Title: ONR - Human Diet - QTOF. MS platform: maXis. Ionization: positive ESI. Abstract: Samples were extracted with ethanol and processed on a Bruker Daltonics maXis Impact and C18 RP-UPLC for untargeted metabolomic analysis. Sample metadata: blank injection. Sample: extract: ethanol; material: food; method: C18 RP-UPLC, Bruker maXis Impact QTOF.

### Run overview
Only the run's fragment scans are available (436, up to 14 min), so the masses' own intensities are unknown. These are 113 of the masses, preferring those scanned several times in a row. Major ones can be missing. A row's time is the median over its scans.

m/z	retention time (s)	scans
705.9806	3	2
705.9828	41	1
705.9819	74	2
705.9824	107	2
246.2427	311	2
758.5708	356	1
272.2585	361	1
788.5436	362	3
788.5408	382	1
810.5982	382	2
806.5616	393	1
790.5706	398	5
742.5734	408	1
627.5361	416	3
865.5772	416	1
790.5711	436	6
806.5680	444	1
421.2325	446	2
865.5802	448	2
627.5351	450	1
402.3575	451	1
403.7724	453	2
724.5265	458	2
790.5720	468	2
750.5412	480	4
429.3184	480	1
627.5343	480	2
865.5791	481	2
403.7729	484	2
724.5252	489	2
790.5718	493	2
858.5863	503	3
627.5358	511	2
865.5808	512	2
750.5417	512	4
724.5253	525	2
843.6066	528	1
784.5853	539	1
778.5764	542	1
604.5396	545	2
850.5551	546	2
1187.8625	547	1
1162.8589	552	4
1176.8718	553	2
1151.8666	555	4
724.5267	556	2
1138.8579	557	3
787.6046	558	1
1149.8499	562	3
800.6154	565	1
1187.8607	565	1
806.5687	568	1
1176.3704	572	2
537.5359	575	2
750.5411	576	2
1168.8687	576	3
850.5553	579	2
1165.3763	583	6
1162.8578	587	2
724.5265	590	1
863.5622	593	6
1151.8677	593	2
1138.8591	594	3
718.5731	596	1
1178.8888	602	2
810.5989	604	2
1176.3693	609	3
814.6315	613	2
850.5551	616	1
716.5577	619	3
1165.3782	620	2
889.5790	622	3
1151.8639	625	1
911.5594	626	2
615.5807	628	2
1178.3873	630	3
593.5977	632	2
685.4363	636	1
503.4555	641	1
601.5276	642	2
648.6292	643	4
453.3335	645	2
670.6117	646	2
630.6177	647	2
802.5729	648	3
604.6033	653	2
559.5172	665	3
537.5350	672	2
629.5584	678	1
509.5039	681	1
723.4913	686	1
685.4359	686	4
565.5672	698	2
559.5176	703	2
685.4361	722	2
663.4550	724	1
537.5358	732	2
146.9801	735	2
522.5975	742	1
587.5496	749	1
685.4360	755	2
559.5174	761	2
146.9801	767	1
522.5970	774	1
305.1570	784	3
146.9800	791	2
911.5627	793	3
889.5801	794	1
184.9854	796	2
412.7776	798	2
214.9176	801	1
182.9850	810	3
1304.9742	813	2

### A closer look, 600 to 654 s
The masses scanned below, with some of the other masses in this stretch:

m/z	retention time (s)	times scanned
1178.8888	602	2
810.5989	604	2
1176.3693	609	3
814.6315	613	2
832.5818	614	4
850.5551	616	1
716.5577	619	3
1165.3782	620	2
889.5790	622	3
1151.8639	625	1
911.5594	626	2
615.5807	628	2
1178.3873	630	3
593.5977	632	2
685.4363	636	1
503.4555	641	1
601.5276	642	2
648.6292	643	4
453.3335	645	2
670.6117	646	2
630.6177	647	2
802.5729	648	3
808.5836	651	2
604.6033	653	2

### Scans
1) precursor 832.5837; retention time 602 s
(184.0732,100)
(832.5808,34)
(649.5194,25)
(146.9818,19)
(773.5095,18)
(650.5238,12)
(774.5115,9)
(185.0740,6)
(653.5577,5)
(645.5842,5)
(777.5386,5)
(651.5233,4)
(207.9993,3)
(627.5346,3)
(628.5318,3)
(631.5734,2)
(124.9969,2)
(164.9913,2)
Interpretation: Ion formula probably C46H84NNaO8P+. (p = 0.61). Class: Glycerophospholipids.
Peak formulas, by exact mass: 832.5808: C46H84NNaO8P+ precursor; 777.5386: C43H79NaO8P+ loss of C3H5N; 773.5095: C43H75NaO8P+ loss of C3H9N

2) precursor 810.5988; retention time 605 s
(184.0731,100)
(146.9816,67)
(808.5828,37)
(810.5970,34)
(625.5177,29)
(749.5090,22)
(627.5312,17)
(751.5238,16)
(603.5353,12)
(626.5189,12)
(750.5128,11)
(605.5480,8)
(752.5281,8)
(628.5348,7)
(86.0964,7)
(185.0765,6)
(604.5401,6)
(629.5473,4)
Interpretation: Ion formula C46H85NO8P+; adduct and structure open. This scan alone may not settle the call.

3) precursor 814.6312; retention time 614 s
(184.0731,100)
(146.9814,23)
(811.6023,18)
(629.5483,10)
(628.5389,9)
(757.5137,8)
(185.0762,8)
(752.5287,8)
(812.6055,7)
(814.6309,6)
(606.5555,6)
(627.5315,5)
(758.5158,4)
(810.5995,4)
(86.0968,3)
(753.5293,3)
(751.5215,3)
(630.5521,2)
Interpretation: Likely formula C46H88NO8P ([M+H]+, ion C46H89NO8P+). (p = 0.82). Class: Glycerophospholipids. This scan alone may not settle the call.
Peak formulas, by exact mass: 814.6309: C46H89NO8P+ precursor; 629.5483: C41H73O4+

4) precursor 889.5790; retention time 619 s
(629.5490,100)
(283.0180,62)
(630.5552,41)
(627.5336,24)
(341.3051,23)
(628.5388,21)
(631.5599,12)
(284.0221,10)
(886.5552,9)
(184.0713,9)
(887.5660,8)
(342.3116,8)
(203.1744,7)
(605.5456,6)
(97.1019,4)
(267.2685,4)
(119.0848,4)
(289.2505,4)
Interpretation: A weak lead: PI 38:3, C47H85O13P, [M+H]+. (p = 0.56).
Peak formulas, by exact mass: 629.5490: C41H73O4+; 627.5336: C41H71O4+; 341.3051: C21H41O3+; 267.2685: C18H35O+; 119.0848: C9H11+; 97.1019: C7H13+

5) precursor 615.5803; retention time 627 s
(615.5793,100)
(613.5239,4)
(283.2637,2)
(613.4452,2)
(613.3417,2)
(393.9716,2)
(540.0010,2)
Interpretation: Ion formula C38H76N2NaO2+; adduct and structure open. Another ion of the same compound would help confirm this.

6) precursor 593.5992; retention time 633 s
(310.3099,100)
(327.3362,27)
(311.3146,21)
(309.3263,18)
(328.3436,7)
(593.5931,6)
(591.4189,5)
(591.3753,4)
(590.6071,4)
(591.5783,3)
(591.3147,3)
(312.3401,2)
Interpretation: [M+H]+ of C38H76N2O2; probably CCCCCCCCCCCCCCCCCC(=O)NCCNC(=O)CCCCCCCCCCCCCCCCC or a near isomer. (p = 0.75). Class: Fatty Acyls.
Peak formulas, by exact mass: 593.5931: C38H77N2O2+ precursor; 327.3362: C20H43N2O+; 310.3099: C20H40NO+; 309.3263: C20H41N2+

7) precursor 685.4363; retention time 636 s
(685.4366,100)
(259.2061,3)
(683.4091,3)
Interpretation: Likely Tris(2,4-di-tert-butylphenyl)phosphate, CC(C)(C)c1ccc(OP(=O)(Oc2ccc(C(C)(C)C)cc2C(C)(C)C)Oc2ccc(C(C)(C)C)cc2C(C)(C)C)c(C(C)(C)C)c1 (C42H63O4P, [M+Na]+). (p = 0.78). Class: Organic phosphoric acids and derivatives. Another ion of the same compound would help confirm this.
Peak formulas, by exact mass: 685.4366: C42H63NaO4P+ precursor; 259.2061: C18H27O+

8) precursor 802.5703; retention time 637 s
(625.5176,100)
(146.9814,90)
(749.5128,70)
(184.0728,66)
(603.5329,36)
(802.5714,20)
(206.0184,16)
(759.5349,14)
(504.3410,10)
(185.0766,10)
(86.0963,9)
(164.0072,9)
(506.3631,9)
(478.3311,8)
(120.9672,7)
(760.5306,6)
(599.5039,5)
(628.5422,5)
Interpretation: Ion formula probably C45H82NNaO7P+. (p = 0.74). Class: Glycerophospholipids. This scan alone may not settle the call.
Peak formulas, by exact mass: 802.5714: C45H82NNaO7P+ precursor; 599.5039: C39H67O4+; 504.3410: C24H52NNaO6P+; 206.0184: C4H10NNaO5P+; 86.0963: C5H12N+

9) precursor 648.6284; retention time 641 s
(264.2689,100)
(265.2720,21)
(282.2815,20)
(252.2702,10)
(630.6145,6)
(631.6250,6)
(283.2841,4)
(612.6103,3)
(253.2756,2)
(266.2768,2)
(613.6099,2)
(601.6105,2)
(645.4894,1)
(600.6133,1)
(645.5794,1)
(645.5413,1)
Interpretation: Cer 18:1;O2/24:1, C42H81NO3, [M+H]+ (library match).
Peak formulas, by exact mass: 612.6103: C42H78NO+ loss of 2 H2O; 264.2689: C18H34N+

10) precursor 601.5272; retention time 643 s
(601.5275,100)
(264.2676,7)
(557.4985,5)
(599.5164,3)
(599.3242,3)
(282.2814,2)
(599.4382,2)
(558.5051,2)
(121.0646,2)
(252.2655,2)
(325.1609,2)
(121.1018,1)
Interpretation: Ion formula probably C36H70N2NaO3+. Another ion of the same compound would help confirm this.

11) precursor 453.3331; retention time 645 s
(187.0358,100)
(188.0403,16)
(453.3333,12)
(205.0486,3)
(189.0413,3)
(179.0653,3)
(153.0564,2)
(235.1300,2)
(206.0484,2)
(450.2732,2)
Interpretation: Ion formula probably C28H46NaO3+. (p = 0.58).
Peak formulas, by exact mass: 453.3333: C28H46NaO3+ precursor; 187.0358: C9H8NaO3+
Ranked candidates for C28H46O3 [M+Na]+: Cc1c(O)cc2c(c1C=O)OC(C)(CCCC(C)CCCC(C)CCCC(C)C)CC2 11%; Cc1cc(O)c(C=O)c2c1OC(C)(CCCC(C)CCCC(C)CCCC(C)C)CC2 10%; CC(=O)c1c(O)ccc2c1OC(C)(CCCC(C)CCCC(C)CCCC(C)C)CC2 6%; CC(=O)c1cc2c(cc1O)OC(C)(CCCC(C)CCCC(C)CCCC(C)C)CC2 4%; other 69%

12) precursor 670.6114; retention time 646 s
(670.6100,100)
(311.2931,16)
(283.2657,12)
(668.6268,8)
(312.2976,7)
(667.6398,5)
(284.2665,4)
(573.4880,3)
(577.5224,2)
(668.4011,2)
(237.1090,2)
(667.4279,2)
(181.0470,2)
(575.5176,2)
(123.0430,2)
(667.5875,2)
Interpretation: Elutes with scan 9, and together they fit one molecule, C42H81NO3, as [M+H]+ there and [M+Na]+ here. That would make the ion C42H81NNaO3+.

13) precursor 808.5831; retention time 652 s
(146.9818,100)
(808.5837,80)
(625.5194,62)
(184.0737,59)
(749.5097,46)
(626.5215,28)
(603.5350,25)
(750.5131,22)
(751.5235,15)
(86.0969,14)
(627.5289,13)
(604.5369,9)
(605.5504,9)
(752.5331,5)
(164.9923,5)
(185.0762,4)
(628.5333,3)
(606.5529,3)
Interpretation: Likely the lipid PC 36:2 (C44H84NO8P, [M+Na]+). Another ion of the same compound would help confirm this. (p = 0.82).
Peak formulas, by exact mass: 808.5837: C44H84NNaO8P+ precursor; 751.5235: C41H77NaO8P+ loss of C3H7N; 749.5097: C41H75NaO8P+ loss of C3H9N; 164.9923: C2H7NaO5P+; 86.0969: C5H12N+

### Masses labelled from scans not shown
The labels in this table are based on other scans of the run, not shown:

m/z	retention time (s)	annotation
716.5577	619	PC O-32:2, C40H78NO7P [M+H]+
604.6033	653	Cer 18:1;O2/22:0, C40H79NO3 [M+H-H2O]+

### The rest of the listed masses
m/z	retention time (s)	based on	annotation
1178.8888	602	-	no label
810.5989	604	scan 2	probably C46H85NO8P+
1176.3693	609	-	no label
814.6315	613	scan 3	probably C46H88NO8P [M+H]+
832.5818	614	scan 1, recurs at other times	tentatively C46H84NNaO8P+ (perhaps background, or a peak's tail)
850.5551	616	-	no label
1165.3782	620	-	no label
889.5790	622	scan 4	tentatively PI 38:3, C47H85O13P [M+H]+
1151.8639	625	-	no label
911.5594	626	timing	probably [M+Na]+ of the molecule that gives 889.5790 (tentatively PI 38:3)
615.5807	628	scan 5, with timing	probably [M+Na]+ of the molecule that gives 593.5977 (C38H76N2O2), usually a lab contaminant
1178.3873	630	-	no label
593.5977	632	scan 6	likely CCCCCCCCCCCCCCCCCC(=O)NCCNC(=O)CCCCCCCCCCCCCCCCC or an isomer, C38H76N2O2 [M+H]+, usually a lab contaminant
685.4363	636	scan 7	likely Tris(2,4-di-tert-butylphenyl)phosphate, C42H63O4P [M+Na]+, usually a lab contaminant
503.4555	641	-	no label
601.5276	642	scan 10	tentatively C36H70N2NaO3+
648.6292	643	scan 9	putatively Cer 18:1;O2/24:1, C42H81NO3 [M+H]+
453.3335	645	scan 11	tentatively C28H46NaO3+
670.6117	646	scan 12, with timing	probably [M+Na]+ of the molecule that gives 648.6292 (putatively Cer 18:1;O2/24:1)
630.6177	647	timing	probably [M+H-H2O]+ of the molecule that gives 648.6292 (putatively Cer 18:1;O2/24:1)
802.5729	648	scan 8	tentatively C45H82NNaO7P+
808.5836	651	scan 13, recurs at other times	likely PC 36:2, C44H84NO8P [M+Na]+ (perhaps background, or a peak's tail)

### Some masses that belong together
- At 622 s, 2 masses probably come from one molecule, tentatively PI 38:3 (C47H85O13P): 889.5790 [M+H]+ and 911.5594 [M+Na]+.
- At 632 s, 2 masses probably come from one molecule, likely CCCCCCCCCCCCCCCCCC(=O)NCCNC(=O)CCCCCCCCCCCCCCCCC or an isomer (C38H76N2O2), usually a lab contaminant: 593.5977 [M+H]+ and 615.5807 [M+Na]+.
- At 643 s, 3 masses probably come from one molecule, putatively Cer 18:1;O2/24:1 (C42H81NO3): 648.6292 [M+H]+, 670.6117 [M+Na]+ and 630.6177 [M+H-H2O]+.